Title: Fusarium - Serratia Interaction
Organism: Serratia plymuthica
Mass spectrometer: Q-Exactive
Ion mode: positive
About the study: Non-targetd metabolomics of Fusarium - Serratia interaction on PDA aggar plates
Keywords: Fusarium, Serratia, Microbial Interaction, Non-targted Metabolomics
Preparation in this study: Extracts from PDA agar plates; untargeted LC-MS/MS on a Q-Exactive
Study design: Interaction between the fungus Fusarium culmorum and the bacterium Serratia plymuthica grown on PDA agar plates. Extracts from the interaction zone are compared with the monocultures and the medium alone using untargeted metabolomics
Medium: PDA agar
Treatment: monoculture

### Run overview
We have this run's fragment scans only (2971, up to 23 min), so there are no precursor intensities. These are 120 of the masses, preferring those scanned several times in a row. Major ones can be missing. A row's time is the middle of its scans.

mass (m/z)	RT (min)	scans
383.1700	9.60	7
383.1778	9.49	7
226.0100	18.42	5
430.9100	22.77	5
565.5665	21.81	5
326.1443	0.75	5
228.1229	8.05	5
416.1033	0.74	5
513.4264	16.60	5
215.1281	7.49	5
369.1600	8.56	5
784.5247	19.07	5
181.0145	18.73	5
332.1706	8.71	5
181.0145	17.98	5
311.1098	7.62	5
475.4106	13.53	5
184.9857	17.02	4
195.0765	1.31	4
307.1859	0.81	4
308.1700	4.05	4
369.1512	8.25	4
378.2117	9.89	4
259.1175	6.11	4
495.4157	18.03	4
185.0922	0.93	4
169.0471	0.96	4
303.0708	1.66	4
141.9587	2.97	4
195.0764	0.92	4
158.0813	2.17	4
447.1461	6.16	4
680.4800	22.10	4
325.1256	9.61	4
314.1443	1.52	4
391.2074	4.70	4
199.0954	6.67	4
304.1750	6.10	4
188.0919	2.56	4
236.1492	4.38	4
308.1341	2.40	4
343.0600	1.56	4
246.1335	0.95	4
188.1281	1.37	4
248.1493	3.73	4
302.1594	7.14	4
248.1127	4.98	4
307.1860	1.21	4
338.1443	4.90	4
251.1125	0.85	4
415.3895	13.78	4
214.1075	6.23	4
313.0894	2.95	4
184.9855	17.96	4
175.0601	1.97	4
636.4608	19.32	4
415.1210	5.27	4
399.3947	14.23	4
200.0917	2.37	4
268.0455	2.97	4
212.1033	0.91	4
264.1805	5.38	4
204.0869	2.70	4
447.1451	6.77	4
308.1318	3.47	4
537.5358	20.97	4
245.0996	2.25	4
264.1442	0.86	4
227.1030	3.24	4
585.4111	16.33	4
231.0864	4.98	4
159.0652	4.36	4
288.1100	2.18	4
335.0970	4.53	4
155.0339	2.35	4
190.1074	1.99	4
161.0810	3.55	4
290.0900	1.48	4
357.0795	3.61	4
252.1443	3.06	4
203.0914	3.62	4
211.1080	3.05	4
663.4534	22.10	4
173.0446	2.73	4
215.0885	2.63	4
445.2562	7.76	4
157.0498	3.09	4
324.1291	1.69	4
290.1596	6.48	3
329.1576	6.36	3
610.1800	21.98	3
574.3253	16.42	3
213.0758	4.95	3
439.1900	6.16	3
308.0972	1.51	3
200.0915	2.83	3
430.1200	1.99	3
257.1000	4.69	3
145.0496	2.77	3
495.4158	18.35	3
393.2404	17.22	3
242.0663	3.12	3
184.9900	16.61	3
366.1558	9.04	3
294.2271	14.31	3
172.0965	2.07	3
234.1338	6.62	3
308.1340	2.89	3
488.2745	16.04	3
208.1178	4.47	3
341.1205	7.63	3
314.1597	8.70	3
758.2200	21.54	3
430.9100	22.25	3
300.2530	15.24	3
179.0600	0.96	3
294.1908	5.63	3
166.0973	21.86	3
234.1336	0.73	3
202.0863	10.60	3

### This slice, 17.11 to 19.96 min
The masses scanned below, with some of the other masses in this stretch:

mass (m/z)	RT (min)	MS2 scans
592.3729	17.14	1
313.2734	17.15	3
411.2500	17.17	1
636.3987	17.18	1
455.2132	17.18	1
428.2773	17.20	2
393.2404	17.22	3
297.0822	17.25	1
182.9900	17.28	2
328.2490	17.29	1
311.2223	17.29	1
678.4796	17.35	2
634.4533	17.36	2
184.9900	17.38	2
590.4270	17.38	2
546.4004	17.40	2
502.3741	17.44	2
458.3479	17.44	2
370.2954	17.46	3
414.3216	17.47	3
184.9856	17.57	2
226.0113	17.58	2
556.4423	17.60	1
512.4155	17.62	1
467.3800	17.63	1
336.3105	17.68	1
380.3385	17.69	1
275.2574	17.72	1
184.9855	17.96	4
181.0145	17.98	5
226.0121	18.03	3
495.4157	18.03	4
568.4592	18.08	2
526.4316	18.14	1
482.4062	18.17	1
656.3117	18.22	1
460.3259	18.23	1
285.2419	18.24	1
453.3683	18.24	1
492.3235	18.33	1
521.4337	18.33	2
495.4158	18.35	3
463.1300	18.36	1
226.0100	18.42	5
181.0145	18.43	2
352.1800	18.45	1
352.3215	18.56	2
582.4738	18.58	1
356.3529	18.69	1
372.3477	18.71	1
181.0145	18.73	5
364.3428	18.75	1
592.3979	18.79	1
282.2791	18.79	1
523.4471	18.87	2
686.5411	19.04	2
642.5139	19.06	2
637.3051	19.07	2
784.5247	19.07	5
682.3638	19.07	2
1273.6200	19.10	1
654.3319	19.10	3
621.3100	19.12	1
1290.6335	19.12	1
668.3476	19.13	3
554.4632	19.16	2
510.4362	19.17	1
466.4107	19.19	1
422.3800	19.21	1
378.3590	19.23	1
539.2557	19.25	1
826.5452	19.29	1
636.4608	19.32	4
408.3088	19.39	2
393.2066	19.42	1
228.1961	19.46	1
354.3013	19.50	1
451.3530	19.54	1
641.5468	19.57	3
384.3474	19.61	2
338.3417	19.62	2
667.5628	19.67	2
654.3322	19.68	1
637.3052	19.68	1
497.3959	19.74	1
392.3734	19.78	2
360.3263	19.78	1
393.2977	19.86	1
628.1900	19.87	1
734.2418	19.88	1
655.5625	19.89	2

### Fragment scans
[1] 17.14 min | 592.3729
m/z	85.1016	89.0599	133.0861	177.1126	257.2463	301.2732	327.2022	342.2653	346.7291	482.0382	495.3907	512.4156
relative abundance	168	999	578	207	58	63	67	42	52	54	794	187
Tentatively CCCCCCCCCCCCOCCOCCOCCOCCOCCOCCOCCOS(=O)(=O)O or a related isomer (C26H54O11S, [M+NH4]+). Confidence 0.56. Likely class: Organic sulfuric acids and derivatives.
Peaks:
  495.3907 C26H55O8+ (H3NO3S lost)
  327.2022 C14H31O8+
  301.2732 C18H37O3+
  257.2463 C16H33O2+
  177.1126 C8H17O4+
  133.0861 C6H13O3+
  89.0599 C4H9O2+
  85.1016 C6H13+

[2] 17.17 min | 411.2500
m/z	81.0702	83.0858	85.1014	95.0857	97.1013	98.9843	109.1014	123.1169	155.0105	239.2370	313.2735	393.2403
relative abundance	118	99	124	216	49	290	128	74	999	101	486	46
Probably LPA 16:0, C19H39O7P, as [M+H]+. Confidence 0.76.
Peaks:
  393.2403 C19H38O6P+ (H2O lost)
  313.2735 C19H37O3+ (H3PO4 lost)
  239.2370 C16H31O+
  155.0105 C3H8O5P+
  123.1169 C9H15+
  109.1014 C8H13+
  98.9843 H4O4P+
  97.1013 C7H13+
  95.0857 C7H11+
  85.1014 C6H13+
  83.0858 C6H11+
  81.0702 C6H9+

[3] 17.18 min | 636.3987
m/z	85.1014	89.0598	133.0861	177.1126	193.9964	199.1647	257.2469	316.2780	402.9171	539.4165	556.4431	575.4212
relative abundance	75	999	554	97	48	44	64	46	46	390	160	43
[M+NH4]+ of C28H58O12S; probably CCCCCCCCCCCCOCCOCCOCCOCCOCCOCCOCCOCCOS(=O)(=O)O or a near isomer. Confidence 0.70. Likely class: Organic sulfuric acids and derivatives.
Peaks:
  539.4165 C28H59O9+ (H3NO3S lost)
  257.2469 C16H33O2+
  177.1126 C8H17O4+
  133.0861 C6H13O3+
  89.0598 C4H9O2+
  85.1014 C6H13+

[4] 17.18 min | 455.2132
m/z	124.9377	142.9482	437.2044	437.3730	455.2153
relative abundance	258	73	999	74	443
Appears at about the same time as scan 2, and together they fit one molecule, C19H39O7P, as [M+H]+ there and [M+2Na-H]+ here. Going by this scan only: Precursor loses H2O to 437.2044. Candidate ion formulas, none certain: C20H31N4O8+ 0.21; C20H41O5P2S+ 0.10.

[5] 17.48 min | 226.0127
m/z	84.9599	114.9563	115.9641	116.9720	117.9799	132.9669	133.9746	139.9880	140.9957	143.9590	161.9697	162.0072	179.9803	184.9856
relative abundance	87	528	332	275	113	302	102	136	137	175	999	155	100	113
Likely inorganic or metal-containing ion. Confidence 0.80.

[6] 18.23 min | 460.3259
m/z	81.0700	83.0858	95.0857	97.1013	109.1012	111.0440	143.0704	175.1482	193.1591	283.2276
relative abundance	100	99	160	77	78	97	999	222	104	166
Candidate ion formulas, none certain: C24H46NO7+ 0.59. Under C24H46NO7+: assigned ions: 283.2276 C17H31O3+, 193.1591 C13H21O+, 175.1482 C13H19+, 143.0704 C7H11O3+, 111.0440 C6H7O2+, 109.1012 C8H13+, 97.1013 C7H13+, 95.0857 C7H11+, 83.0858 C6H11+, 81.0700 C6H9+.

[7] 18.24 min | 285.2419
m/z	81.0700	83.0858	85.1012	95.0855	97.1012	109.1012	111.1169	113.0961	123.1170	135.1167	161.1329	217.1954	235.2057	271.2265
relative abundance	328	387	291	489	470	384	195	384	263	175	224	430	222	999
Likely formula C17H32O3 ([M+H]+, ion C17H33O3+). Confidence 0.88.
Peaks:
  271.2265 C16H31O3+ (CH2 lost)
  235.2057 C16H27O+
  217.1954 C16H25+
  135.1167 C10H15+
  123.1170 C9H15+
  113.0961 C7H13O+
  111.1169 C8H15+
  109.1012 C8H13+
  97.1012 C7H13+
  95.0855 C7H11+
  85.1012 C6H13+
  83.0858 C6H11+
  81.0700 C6H9+
Candidates for C17H32O3 [M+H]+, with the chance of each:
  methyl 12-oxohexadecanoate, CCCCC(=O)CCCCCCCCCCC(=O)OC: 0.10
  methyl 11-oxohexadecanoate, CCCCCC(=O)CCCCCCCCCC(=O)OC: 0.03
  something else: 0.87

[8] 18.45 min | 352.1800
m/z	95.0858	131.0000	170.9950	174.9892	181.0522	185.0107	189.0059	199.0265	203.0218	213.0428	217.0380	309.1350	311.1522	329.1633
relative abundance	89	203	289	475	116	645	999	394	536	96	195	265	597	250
Likely metal adduct ion. Confidence 0.76.

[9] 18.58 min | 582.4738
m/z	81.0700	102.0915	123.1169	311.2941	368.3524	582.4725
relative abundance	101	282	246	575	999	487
Ion formula C34H64NO6+; adduct and structure open. Confidence 0.93.
Peaks:
  582.4725 precursor
  368.3524 C23H46NO2+
  311.2941 C20H39O2+
  123.1169 C9H15+
  102.0915 C5H12NO+
  81.0700 C6H9+

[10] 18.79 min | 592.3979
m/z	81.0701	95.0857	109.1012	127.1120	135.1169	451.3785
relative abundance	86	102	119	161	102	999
Level 3: PE 25:1 | C30H58NO8P | [M+H]+.
Peaks:
  451.3785 C28H51O4+
  135.1169 C10H15+
  127.1120 C8H15O+
  109.1012 C8H13+
  95.0857 C7H11+
  81.0701 C6H9+

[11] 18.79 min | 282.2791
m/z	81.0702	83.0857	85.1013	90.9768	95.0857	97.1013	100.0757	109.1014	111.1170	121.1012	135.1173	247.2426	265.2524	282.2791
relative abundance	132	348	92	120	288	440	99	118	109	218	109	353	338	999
C18H35NO, [M+H]+: FA 18:1 amide or an isomer (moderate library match). Double-bond position and branching are not determined. Class: fatty acid amide.
Peaks:
  282.2791 precursor
  265.2524 C18H33O+ (NH3 lost)
  247.2426 C18H31+ (H2O + NH3 lost)
  135.1173 C10H15+
  121.1012 C9H13+
  111.1170 C8H15+
  109.1014 C8H13+
  100.0757 C5H10NO+
  97.1013 C7H13+
  95.0857 C7H11+
  85.1013 C6H13+
  83.0857 C6H11+
  81.0702 C6H9+

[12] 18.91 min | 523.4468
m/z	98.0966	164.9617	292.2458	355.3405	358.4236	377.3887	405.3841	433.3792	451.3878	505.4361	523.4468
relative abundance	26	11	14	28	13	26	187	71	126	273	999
Ion formula probably C31H59N2O4+. Confidence 0.59.
Peaks:
  523.4468 precursor
  505.4361 C31H57N2O3+ (H2O lost)
  451.3878 C27H51N2O3+ (C4H8O lost)
  433.3792 C27H49N2O2+ (C4H10O2 lost)
  405.3841 C26H49N2O+
  377.3887 C25H49N2+
  98.0966 C6H12N+

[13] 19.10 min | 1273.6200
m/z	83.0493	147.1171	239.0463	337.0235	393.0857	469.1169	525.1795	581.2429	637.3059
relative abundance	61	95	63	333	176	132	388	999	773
Small ions: 147.1171 C11H15+, 83.0493 C5H7O+.

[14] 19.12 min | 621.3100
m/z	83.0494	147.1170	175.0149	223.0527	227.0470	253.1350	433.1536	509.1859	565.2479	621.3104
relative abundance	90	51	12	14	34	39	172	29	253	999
Ion formula probably C33H51O7P2+. The call may need more than this one scan. Confidence 0.57.
Peaks:
  621.3104 precursor
  565.2479 C29H43O7P2+ (C4H8 lost)
  509.1859 C25H35O7P2+
  433.1536 C19H31O7P2+
  227.0470 C10H12O4P+
  223.0527 C11H12O3P+
  175.0149 C6H8O4P+
  147.1170 C11H15+
  83.0494 C5H7O+

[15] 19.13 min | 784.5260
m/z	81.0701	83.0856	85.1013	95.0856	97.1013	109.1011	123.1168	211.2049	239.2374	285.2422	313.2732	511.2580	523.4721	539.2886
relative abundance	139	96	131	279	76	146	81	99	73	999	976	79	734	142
Lipid: SQDG 14:0_16:0 (C39H74O12S, [M+NH4]+). The spectrum gives chain length, not branching or attachment site.
Peaks:
  539.2886 C25H47O10S+
  523.4721 C33H63O4+
  511.2580 C23H43O10S+
  313.2732 C19H37O3+
  285.2422 C17H33O3+
  239.2374 C16H31O+
  211.2049 C14H27O+
  123.1168 C9H15+
  109.1011 C8H13+
  97.1013 C7H13+
  95.0856 C7H11+
  85.1013 C6H13+
  83.0856 C6H11+
  81.0701 C6H9+

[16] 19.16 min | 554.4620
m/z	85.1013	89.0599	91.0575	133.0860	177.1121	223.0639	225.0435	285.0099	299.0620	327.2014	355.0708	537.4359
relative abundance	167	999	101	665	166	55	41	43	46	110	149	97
Tentatively CCCCCCCCCCCCCCCOCCOCCOCCOCCOCCOCCOCCO or a related isomer (C29H60O8, [M+NH4]+). Confidence 0.51. Likely class: Organooxygen compounds.
Peaks:
  537.4359 C29H61O8+ (NH3 lost)
  327.2014 C14H31O8+
  85.1013 C6H13+
Candidates for C29H60O8 [M+NH4]+, with the chance of each:
  CCCCCCCCCCCCCCCOCCOCCOCCOCCOCCOCCOCCO: 0.42
  something else: 0.58

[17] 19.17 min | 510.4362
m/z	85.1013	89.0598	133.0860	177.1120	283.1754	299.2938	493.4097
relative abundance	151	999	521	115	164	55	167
Likely formula C27H56O7 ([M+NH4]+, ion C27H60NO7+). Confidence 0.98. Likely class: Organooxygen compounds.
Peaks:
  493.4097 C27H57O7+ (NH3 lost)
  283.1754 C12H27O7+
  85.1013 C6H13+
Candidates for C27H56O7 [M+NH4]+, with the chance of each:
  CCCCCCCCCCCCCCCOCCOCCOCCOCCOCCOCCO: 0.50
  something else: 0.50

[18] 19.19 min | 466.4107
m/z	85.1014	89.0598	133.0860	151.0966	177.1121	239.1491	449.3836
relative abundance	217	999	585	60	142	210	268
Tentatively CCCCCCCCCCCCCCCOCCOCCOCCOCCOCCO or a related isomer (C25H52O6, [M+NH4]+). Confidence 0.54. Likely class: Organooxygen compounds.
Peaks:
  449.3836 C25H53O6+ (NH3 lost)
  239.1491 C10H23O6+
  151.0966 C6H15O4+
  85.1014 C6H13+

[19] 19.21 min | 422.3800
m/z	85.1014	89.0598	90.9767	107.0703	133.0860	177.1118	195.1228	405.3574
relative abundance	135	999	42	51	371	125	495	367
Small ions: 133.0860 C6H13O3+, 107.0703 C4H11O3+, 89.0598 C4H9O2+, 85.1014 C6H13+. Often a marker: 133.0860 (polyethylene glycol unit), 89.0598 (polyethylene glycol unit); isomers are possible.

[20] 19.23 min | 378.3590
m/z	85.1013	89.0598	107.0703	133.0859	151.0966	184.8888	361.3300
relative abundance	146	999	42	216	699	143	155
Tentatively 2-[2-(2-pentadecoxyethoxy)ethoxy]ethanol, CCCCCCCCCCCCCCCOCCOCCOCCO or a related isomer (C21H44O4, [M+NH4]+). Confidence 0.66. Likely class: Organooxygen compounds.
Peaks:
  361.3300 C21H45O4+ (NH3 lost)
  151.0966 C6H15O4+
  107.0703 C4H11O3+
  85.1013 C6H13+

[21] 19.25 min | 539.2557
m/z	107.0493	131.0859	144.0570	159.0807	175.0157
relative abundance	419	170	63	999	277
Small ions: 131.0859 C10H11+, 107.0493 C7H7O+. Candidate ion formulas, none certain: C31H40O6P+ 0.33.

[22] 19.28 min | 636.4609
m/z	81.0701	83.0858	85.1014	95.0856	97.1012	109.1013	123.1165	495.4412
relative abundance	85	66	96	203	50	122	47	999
phosphatidylethanolamine; PE 28:0; C33H66NO8P; [M+H]+. Sum composition; the individual chains are not resolved.
Peaks:
  495.4412 C31H59O4+
  123.1165 C9H15+
  109.1013 C8H13+
  97.1012 C7H13+
  95.0856 C7H11+
  85.1014 C6H13+
  83.0858 C6H11+
  81.0701 C6H9+

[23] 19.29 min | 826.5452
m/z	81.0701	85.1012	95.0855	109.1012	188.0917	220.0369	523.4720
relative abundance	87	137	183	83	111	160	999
Tentatively CCCCCCCCCCCCCC(=O)OCC(COP(=O)(O)OCC(COC(=O)CCO)OC(=O)CCC)OC(=O)CCCCCCCCCCCCC or a related isomer (C41H77O13P, [M+NH4]+). Confidence 0.52.
Peaks:
  523.4720 C33H63O4+
  220.0369 C7H11NO5P+
  188.0917 C8H14NO4+
  109.1012 C8H13+
  95.0855 C7H11+
  85.1012 C6H13+
  81.0701 C6H9+

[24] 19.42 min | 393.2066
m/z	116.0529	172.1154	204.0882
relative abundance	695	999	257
Likely formula C18H36N2OS3 ([M+H]+, ion C18H37N2OS3+). Confidence 0.76.
Peaks:
  204.0882 C9H18NS2+
  172.1154 C9H18NS+
  116.0529 C5H10NS+
Candidates for C18H36N2OS3 [M+H]+, with the chance of each:
  CCCCN(CCCC)C(=O)SSC(=S)N(CCCC)CCCC (in silico): 0.10
  CCCCN(CCCC)C(=S)S(=O)C(=S)N(CCCC)CCCC (in silico): 0.05
  something else: 0.85

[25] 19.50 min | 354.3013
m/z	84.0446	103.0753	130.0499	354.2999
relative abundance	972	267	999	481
Likely formula C21H39NO3 ([M+H]+, ion C21H40NO3+). Confidence 0.94. Likely class: Carboxylic acids and derivatives.
Peaks:
  354.2999 precursor
  130.0499 C5H8NO3+
  103.0753 C5H11O2+
  84.0446 C4H6NO+
Candidates for C21H39NO3 [M+H]+, with the chance of each:
  hexadecyl (2S)-5-oxopyrrolidine-2-carboxylate, CCCCCCCCCCCCCCCCOC(=O)C1CCC(=O)N1: 0.48
  something else: 0.52

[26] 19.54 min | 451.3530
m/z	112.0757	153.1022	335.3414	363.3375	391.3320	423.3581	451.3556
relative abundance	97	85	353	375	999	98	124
Ion formula C26H47N2O4+; adduct and structure open. Confidence 0.95. Likely class: Carboxylic acids and derivatives.
Peaks:
  451.3556 precursor
  423.3581 C25H47N2O3+ (CO lost)
  391.3320 C24H43N2O2+ (C2H4O2 lost)
  363.3375 C23H43N2O+ (C3H4O3 lost)
  335.3414 C22H43N2+
  153.1022 C8H13N2O+
  112.0757 C6H10NO+

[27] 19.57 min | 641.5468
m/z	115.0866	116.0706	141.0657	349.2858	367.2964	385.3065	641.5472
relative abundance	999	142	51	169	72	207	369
Likely formula C37H72N2O6 ([M+H]+, ion C37H73N2O6+). Confidence 0.99. Likely class: Carboxylic acids and derivatives.
Peaks:
  641.5472 precursor
  385.3065 C21H41N2O4+
  367.2964 C21H39N2O3+
  349.2858 C21H37N2O2+
  141.0657 C6H9N2O2+
  116.0706 C5H10NO2+
  115.0866 C5H11N2O+

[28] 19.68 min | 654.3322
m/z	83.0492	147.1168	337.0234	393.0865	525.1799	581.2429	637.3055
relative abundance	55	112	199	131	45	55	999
[M+NH4]+ of C33H50O8P2; best candidate, uncertain: CC(C)(C)c1ccc(OP2(=O)OCC3(CO2)COP(=O)(Oc2ccc(C(C)(C)C)cc2C(C)(C)C)OC3)c(C(C)(C)C)c1. Confidence 0.61.
Peaks:
  637.3055 C33H51O8P2+ (NH3 lost)
  581.2429 C29H43O8P2+ (C4H11N lost)
  525.1799 C25H35O8P2+
  393.0865 C15H23O8P2+
  337.0234 C11H15O8P2+
  147.1168 C11H15+
  83.0492 C5H7O+
Candidates for C33H50O8P2 [M+NH4]+, with the chance of each:
  CC(C)(C)c1ccc(OP2(=O)OCC3(CO2)COP(=O)(Oc2ccc(C(C)(C)C)cc2C(C)(C)C)OC3)c(C(C)(C)C)c1: 0.61
  something else: 0.39

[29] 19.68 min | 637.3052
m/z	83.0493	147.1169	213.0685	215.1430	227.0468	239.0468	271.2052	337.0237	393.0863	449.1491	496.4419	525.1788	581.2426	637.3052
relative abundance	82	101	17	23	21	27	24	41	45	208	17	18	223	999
Appears at about the same time as scan 28, and the two masses fit one molecule, C33H50O8P2, as [M+NH4]+ there and [M+H]+ here. That would make the ion C33H51O8P2+.
Peaks:
  637.3052 precursor
  581.2426 C29H43O8P2+ (C4H8 lost)
  525.1788 C25H35O8P2+
  449.1491 C19H31O8P2+
  393.0863 C15H23O8P2+
  337.0237 C11H15O8P2+
  271.2052 C19H27O+
  239.0468 C11H12O4P+
  227.0468 C10H12O4P+
  215.1430 C15H19O+
  213.0685 C10H14O3P+
  147.1169 C11H15+
  83.0493 C5H7O+
Candidates for C33H50O8P2 [M+H]+, with the chance of each:
  CC(C)(C)c1ccc(OP2(=O)OCC3(CO2)COP(=O)(Oc2ccc(C(C)(C)C)cc2C(C)(C)C)OC3)c(C(C)(C)C)c1: 0.43
  something else: 0.57

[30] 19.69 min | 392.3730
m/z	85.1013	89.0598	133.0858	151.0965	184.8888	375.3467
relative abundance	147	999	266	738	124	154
[M+NH4]+ of C22H46O4; probably 2-[2-(2-hexadecoxyethoxy)ethoxy]ethanol, CCCCCCCCCCCCCCCCOCCOCCOCCO or a near isomer. Confidence 0.71. Likely class: Organooxygen compounds.
Peaks:
  375.3467 C22H47O4+ (NH3 lost)
  151.0965 C6H15O4+
  85.1013 C6H13+

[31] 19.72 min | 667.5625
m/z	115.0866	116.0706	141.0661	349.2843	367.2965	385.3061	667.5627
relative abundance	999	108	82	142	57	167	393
Ion formula probably C39H75N2O6+. The call may need more than this one scan. Confidence 0.51.
Peaks:
  667.5627 precursor
  385.3061 C21H41N2O4+
  367.2965 C21H39N2O3+
  349.2843 C21H37N2O2+
  141.0661 C6H9N2O2+
  116.0706 C5H10NO2+
  115.0866 C5H11N2O+

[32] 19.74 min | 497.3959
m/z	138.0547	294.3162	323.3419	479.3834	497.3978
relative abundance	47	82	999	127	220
Best formula C28H52N2O5 as [M+H]+; not identified further.
Peaks:
  497.3978 precursor
  479.3834 C28H51N2O4+ (H2O lost)
  323.3419 C21H43N2+
  294.3162 C20H40N+
  138.0547 C7H8NO2+

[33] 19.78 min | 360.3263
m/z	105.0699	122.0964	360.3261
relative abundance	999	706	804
Likely formula C24H41NO ([M+H]+, ion C24H42NO+). Confidence 1.00. Likely class: Fatty Acyls.
Peaks:
  360.3261 precursor
  122.0964 C8H12N+
  105.0699 C8H9+

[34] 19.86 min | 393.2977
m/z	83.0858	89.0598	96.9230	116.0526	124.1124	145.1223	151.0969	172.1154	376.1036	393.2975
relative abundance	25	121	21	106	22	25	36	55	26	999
[M+Na]+ of C22H42O4; probably 2-(2-hydroxyethoxy)ethyl (Z)-octadec-9-enoate, CCCCCCCCC=CCCCCCCCC(=O)OCCOCCO or a near isomer.

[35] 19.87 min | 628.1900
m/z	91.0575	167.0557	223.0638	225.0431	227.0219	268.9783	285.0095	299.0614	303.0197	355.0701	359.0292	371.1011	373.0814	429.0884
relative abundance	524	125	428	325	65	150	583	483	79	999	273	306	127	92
Likely siloxane background ion. Confidence 0.95.

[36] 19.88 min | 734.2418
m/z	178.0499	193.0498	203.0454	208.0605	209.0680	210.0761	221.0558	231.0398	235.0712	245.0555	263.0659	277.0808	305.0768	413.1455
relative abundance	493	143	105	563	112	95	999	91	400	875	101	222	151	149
Likely formula C34H32N6O12 ([M+NH4]+, ion C34H36N7O12+). Confidence 0.86.
Peaks:
  263.0659 C12H11N2O5+
  245.0555 C12H9N2O4+
  235.0712 C11H11N2O4+
  231.0398 C11H7N2O4+
  221.0558 C10H9N2O4+
  210.0761 C10H12NO4+
  208.0605 C10H10NO4+
  203.0454 C10H7N2O3+
  193.0498 C10H9O4+
  178.0499 C9H8NO3+
Candidates for C34H32N6O12 [M+NH4]+, with the chance of each:
  COC(=O)c1ccc(C(=O)OC)c(N=NC(C(C)=O)C(=O)Nc2ccc(NC(=O)C(N=Nc3cc(C(=O)OC)ccc3C(=O)OC)C(C)=O)cc2)c1: 0.11
  COC(=O)c1cc(N=NC(C(C)=O)C(=O)Nc2ccc(NC(=O)C(N=Nc3cc(C(=O)OC)cc(C(=O)OC)c3)C(C)=O)cc2)cc(C(=O)OC)c1 (in silico): 0.04
  something else: 0.85

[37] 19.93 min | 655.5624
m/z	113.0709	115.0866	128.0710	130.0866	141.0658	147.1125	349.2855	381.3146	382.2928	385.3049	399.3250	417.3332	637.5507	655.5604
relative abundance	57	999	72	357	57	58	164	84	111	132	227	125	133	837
Likely formula C38H74N2O6 ([M+H]+, ion C38H75N2O6+). Confidence 0.97. Likely class: Carboxylic acids and derivatives.
Peaks:
  655.5604 precursor
  637.5507 C38H73N2O5+ (H2O lost)
  417.3332 C22H45N2O5+
  385.3049 C21H41N2O4+
  349.2855 C21H37N2O2+
  147.1125 C6H15N2O2+
  141.0658 C6H9N2O2+
  130.0866 C6H12NO2+
  128.0710 C6H10NO2+
  115.0866 C5H11N2O+
  113.0709 C5H9N2O+

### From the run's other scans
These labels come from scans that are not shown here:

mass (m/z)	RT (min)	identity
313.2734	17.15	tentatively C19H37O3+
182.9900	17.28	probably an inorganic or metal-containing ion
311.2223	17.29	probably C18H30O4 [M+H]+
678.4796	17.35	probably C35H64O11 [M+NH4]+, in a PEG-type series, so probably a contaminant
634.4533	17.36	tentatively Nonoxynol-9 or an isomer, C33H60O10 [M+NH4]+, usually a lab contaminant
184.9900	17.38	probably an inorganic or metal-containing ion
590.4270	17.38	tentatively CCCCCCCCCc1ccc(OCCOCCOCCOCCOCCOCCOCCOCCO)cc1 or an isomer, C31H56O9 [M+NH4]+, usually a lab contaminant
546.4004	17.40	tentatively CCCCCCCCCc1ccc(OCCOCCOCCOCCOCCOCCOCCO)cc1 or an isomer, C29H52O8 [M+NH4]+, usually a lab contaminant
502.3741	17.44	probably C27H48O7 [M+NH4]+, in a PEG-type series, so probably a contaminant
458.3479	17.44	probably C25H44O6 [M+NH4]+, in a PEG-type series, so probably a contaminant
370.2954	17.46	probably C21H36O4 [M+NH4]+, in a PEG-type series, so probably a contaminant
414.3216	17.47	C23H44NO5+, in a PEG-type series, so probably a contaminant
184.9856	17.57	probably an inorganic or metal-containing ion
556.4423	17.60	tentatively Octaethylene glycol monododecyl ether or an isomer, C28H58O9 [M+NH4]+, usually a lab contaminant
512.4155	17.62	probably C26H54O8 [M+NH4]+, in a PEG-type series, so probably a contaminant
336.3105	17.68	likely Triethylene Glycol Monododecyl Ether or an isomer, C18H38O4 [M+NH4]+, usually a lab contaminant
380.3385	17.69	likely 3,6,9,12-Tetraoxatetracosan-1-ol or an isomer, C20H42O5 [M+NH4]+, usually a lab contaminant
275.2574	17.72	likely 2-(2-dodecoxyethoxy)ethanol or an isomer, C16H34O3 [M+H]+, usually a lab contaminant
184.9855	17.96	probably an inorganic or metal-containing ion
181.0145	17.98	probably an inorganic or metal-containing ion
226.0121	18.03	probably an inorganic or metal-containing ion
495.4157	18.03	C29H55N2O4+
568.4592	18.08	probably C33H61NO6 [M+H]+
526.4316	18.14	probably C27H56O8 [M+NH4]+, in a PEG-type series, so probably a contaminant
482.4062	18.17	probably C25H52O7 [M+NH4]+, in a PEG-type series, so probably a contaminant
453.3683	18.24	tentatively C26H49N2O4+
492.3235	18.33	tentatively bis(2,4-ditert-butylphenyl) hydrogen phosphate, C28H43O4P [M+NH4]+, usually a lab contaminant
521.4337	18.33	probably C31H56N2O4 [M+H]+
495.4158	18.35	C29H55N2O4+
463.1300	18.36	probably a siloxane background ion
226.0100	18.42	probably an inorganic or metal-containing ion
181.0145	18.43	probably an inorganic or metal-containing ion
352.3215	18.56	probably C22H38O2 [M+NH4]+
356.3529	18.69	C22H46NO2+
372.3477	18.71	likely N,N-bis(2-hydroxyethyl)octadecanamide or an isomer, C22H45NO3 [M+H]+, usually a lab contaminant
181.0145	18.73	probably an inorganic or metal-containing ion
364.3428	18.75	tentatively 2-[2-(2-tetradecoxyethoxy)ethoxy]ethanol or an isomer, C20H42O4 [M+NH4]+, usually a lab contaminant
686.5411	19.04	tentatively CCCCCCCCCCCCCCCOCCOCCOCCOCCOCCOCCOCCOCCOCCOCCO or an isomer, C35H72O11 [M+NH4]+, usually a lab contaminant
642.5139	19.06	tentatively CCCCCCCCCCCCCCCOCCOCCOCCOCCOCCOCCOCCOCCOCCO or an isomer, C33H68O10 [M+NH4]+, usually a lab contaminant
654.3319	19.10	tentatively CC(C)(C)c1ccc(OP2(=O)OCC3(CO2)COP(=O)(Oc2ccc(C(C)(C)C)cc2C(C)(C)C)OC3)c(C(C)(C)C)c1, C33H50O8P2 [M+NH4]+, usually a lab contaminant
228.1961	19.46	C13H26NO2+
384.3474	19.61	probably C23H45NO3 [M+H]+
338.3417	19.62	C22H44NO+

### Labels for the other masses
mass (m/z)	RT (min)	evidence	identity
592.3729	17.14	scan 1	tentatively CCCCCCCCCCCCOCCOCCOCCOCCOCCOCCOCCOS(=O)(=O)O or an isomer, C26H54O11S [M+NH4]+, usually a lab contaminant
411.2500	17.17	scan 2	likely LPA 16:0, C19H39O7P [M+H]+
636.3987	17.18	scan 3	likely CCCCCCCCCCCCOCCOCCOCCOCCOCCOCCOCCOCCOS(=O)(=O)O or an isomer, C28H58O12S [M+NH4]+, usually a lab contaminant
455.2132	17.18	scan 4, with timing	probably [M+2Na-H]+ of the molecule that gives 411.2500 (likely LPA 16:0)
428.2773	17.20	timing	probably [M+NH4]+ of the molecule that gives 411.2500 (likely LPA 16:0)
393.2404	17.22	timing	probably [M+H-H2O]+ of the molecule that gives 411.2500 (likely LPA 16:0)
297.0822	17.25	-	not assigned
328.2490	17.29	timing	probably [M+NH4]+ of the molecule that gives 311.2223 (C18H30O4)
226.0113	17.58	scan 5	probably an inorganic or metal-containing ion
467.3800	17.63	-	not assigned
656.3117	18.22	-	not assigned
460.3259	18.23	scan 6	not assigned
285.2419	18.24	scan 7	probably C17H32O3 [M+H]+
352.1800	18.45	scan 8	probably a metal adduct ion
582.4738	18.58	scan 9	C34H64NO6+
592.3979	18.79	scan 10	PE 25:1, C30H58NO8P [M+H]+
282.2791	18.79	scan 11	tentatively FA 18:1 amide or an isomer, C18H35NO [M+H]+, usually a lab contaminant
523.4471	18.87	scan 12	tentatively C31H59N2O4+
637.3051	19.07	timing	probably [M+H]+ of the molecule that gives 654.3319 (C33H50O8P2), usually a lab contaminant
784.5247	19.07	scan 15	SQDG 14:0_16:0, C39H74O12S [M+NH4]+
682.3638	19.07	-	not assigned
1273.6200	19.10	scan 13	not assigned
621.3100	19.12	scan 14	tentatively C33H51O7P2+
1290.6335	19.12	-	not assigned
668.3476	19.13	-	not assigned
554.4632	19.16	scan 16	tentatively CCCCCCCCCCCCCCCOCCOCCOCCOCCOCCOCCOCCO or an isomer, C29H60O8 [M+NH4]+, usually a lab contaminant
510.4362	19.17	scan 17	probably C27H56O7 [M+NH4]+
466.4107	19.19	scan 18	tentatively CCCCCCCCCCCCCCCOCCOCCOCCOCCOCCO or an isomer, C25H52O6 [M+NH4]+, usually a lab contaminant
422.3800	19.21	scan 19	not assigned
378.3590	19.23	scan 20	tentatively 2-[2-(2-pentadecoxyethoxy)ethoxy]ethanol or an isomer, C21H44O4 [M+NH4]+, usually a lab contaminant
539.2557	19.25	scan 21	not assigned
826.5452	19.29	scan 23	tentatively CCCCCCCCCCCCCC(=O)OCC(COP(=O)(O)OCC(COC(=O)CCO)OC(=O)CCC)OC(=O)CCCCCCCCCCCCC or an isomer, C41H77O13P [M+NH4]+
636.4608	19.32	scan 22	PE 28:0, C33H66NO8P [M+H]+
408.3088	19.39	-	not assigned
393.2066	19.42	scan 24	probably C18H36N2OS3 [M+H]+
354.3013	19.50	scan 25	probably C21H39NO3 [M+H]+
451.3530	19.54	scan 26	C26H47N2O4+
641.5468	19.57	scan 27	probably C37H72N2O6 [M+H]+
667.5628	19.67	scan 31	tentatively C39H75N2O6+
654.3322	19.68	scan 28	tentatively CC(C)(C)c1ccc(OP2(=O)OCC3(CO2)COP(=O)(Oc2ccc(C(C)(C)C)cc2C(C)(C)C)OC3)c(C(C)(C)C)c1, C33H50O8P2 [M+NH4]+, usually a lab contaminant
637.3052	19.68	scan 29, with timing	probably [M+H]+ of the molecule that gives 654.3322 (C33H50O8P2), usually a lab contaminant
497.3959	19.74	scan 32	probably C28H52N2O5 [M+H]+
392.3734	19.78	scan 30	likely 2-[2-(2-hexadecoxyethoxy)ethoxy]ethanol or an isomer, C22H46O4 [M+NH4]+, usually a lab contaminant
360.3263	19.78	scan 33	probably C24H41NO [M+H]+
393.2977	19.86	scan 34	likely 2-(2-hydroxyethoxy)ethyl (Z)-octadec-9-enoate or an isomer, C22H42O4 [M+Na]+, usually a lab contaminant
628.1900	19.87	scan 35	probably a siloxane background ion
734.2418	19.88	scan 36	probably C34H32N6O12 [M+NH4]+
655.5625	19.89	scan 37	probably C38H74N2O6 [M+H]+

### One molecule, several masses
- At 17.17 min, 4 masses probably come from one molecule, likely LPA 16:0 (C19H39O7P): 411.2500 [M+H]+, 428.2773 [M+NH4]+, 393.2404 [M+H-H2O]+ and 455.2132 [M+2Na-H]+.
- At 17.29 min, 2 masses probably come from one molecule, C18H30O4: 311.2223 [M+H]+ and 328.2490 [M+NH4]+.
- At 19.10 min, 2 masses probably come from one molecule, tentatively CC(C)(C)c1ccc(OP2(=O)OCC3(CO2)COP(=O)(Oc2ccc(C(C)(C)C)cc2C(C)(C)C)OC3)c(C(C)(C)C)c1 (C33H50O8P2), usually a lab contaminant: 654.3319 [M+NH4]+ and 637.3051 [M+H]+.
- At 19.68 min, 2 masses probably come from one molecule, tentatively CC(C)(C)c1ccc(OP2(=O)OCC3(CO2)COP(=O)(Oc2ccc(C(C)(C)C)cc2C(C)(C)C)OC3)c(C(C)(C)C)c1 (C33H50O8P2), usually a lab contaminant: 654.3322 [M+NH4]+ and 637.3052 [M+H]+.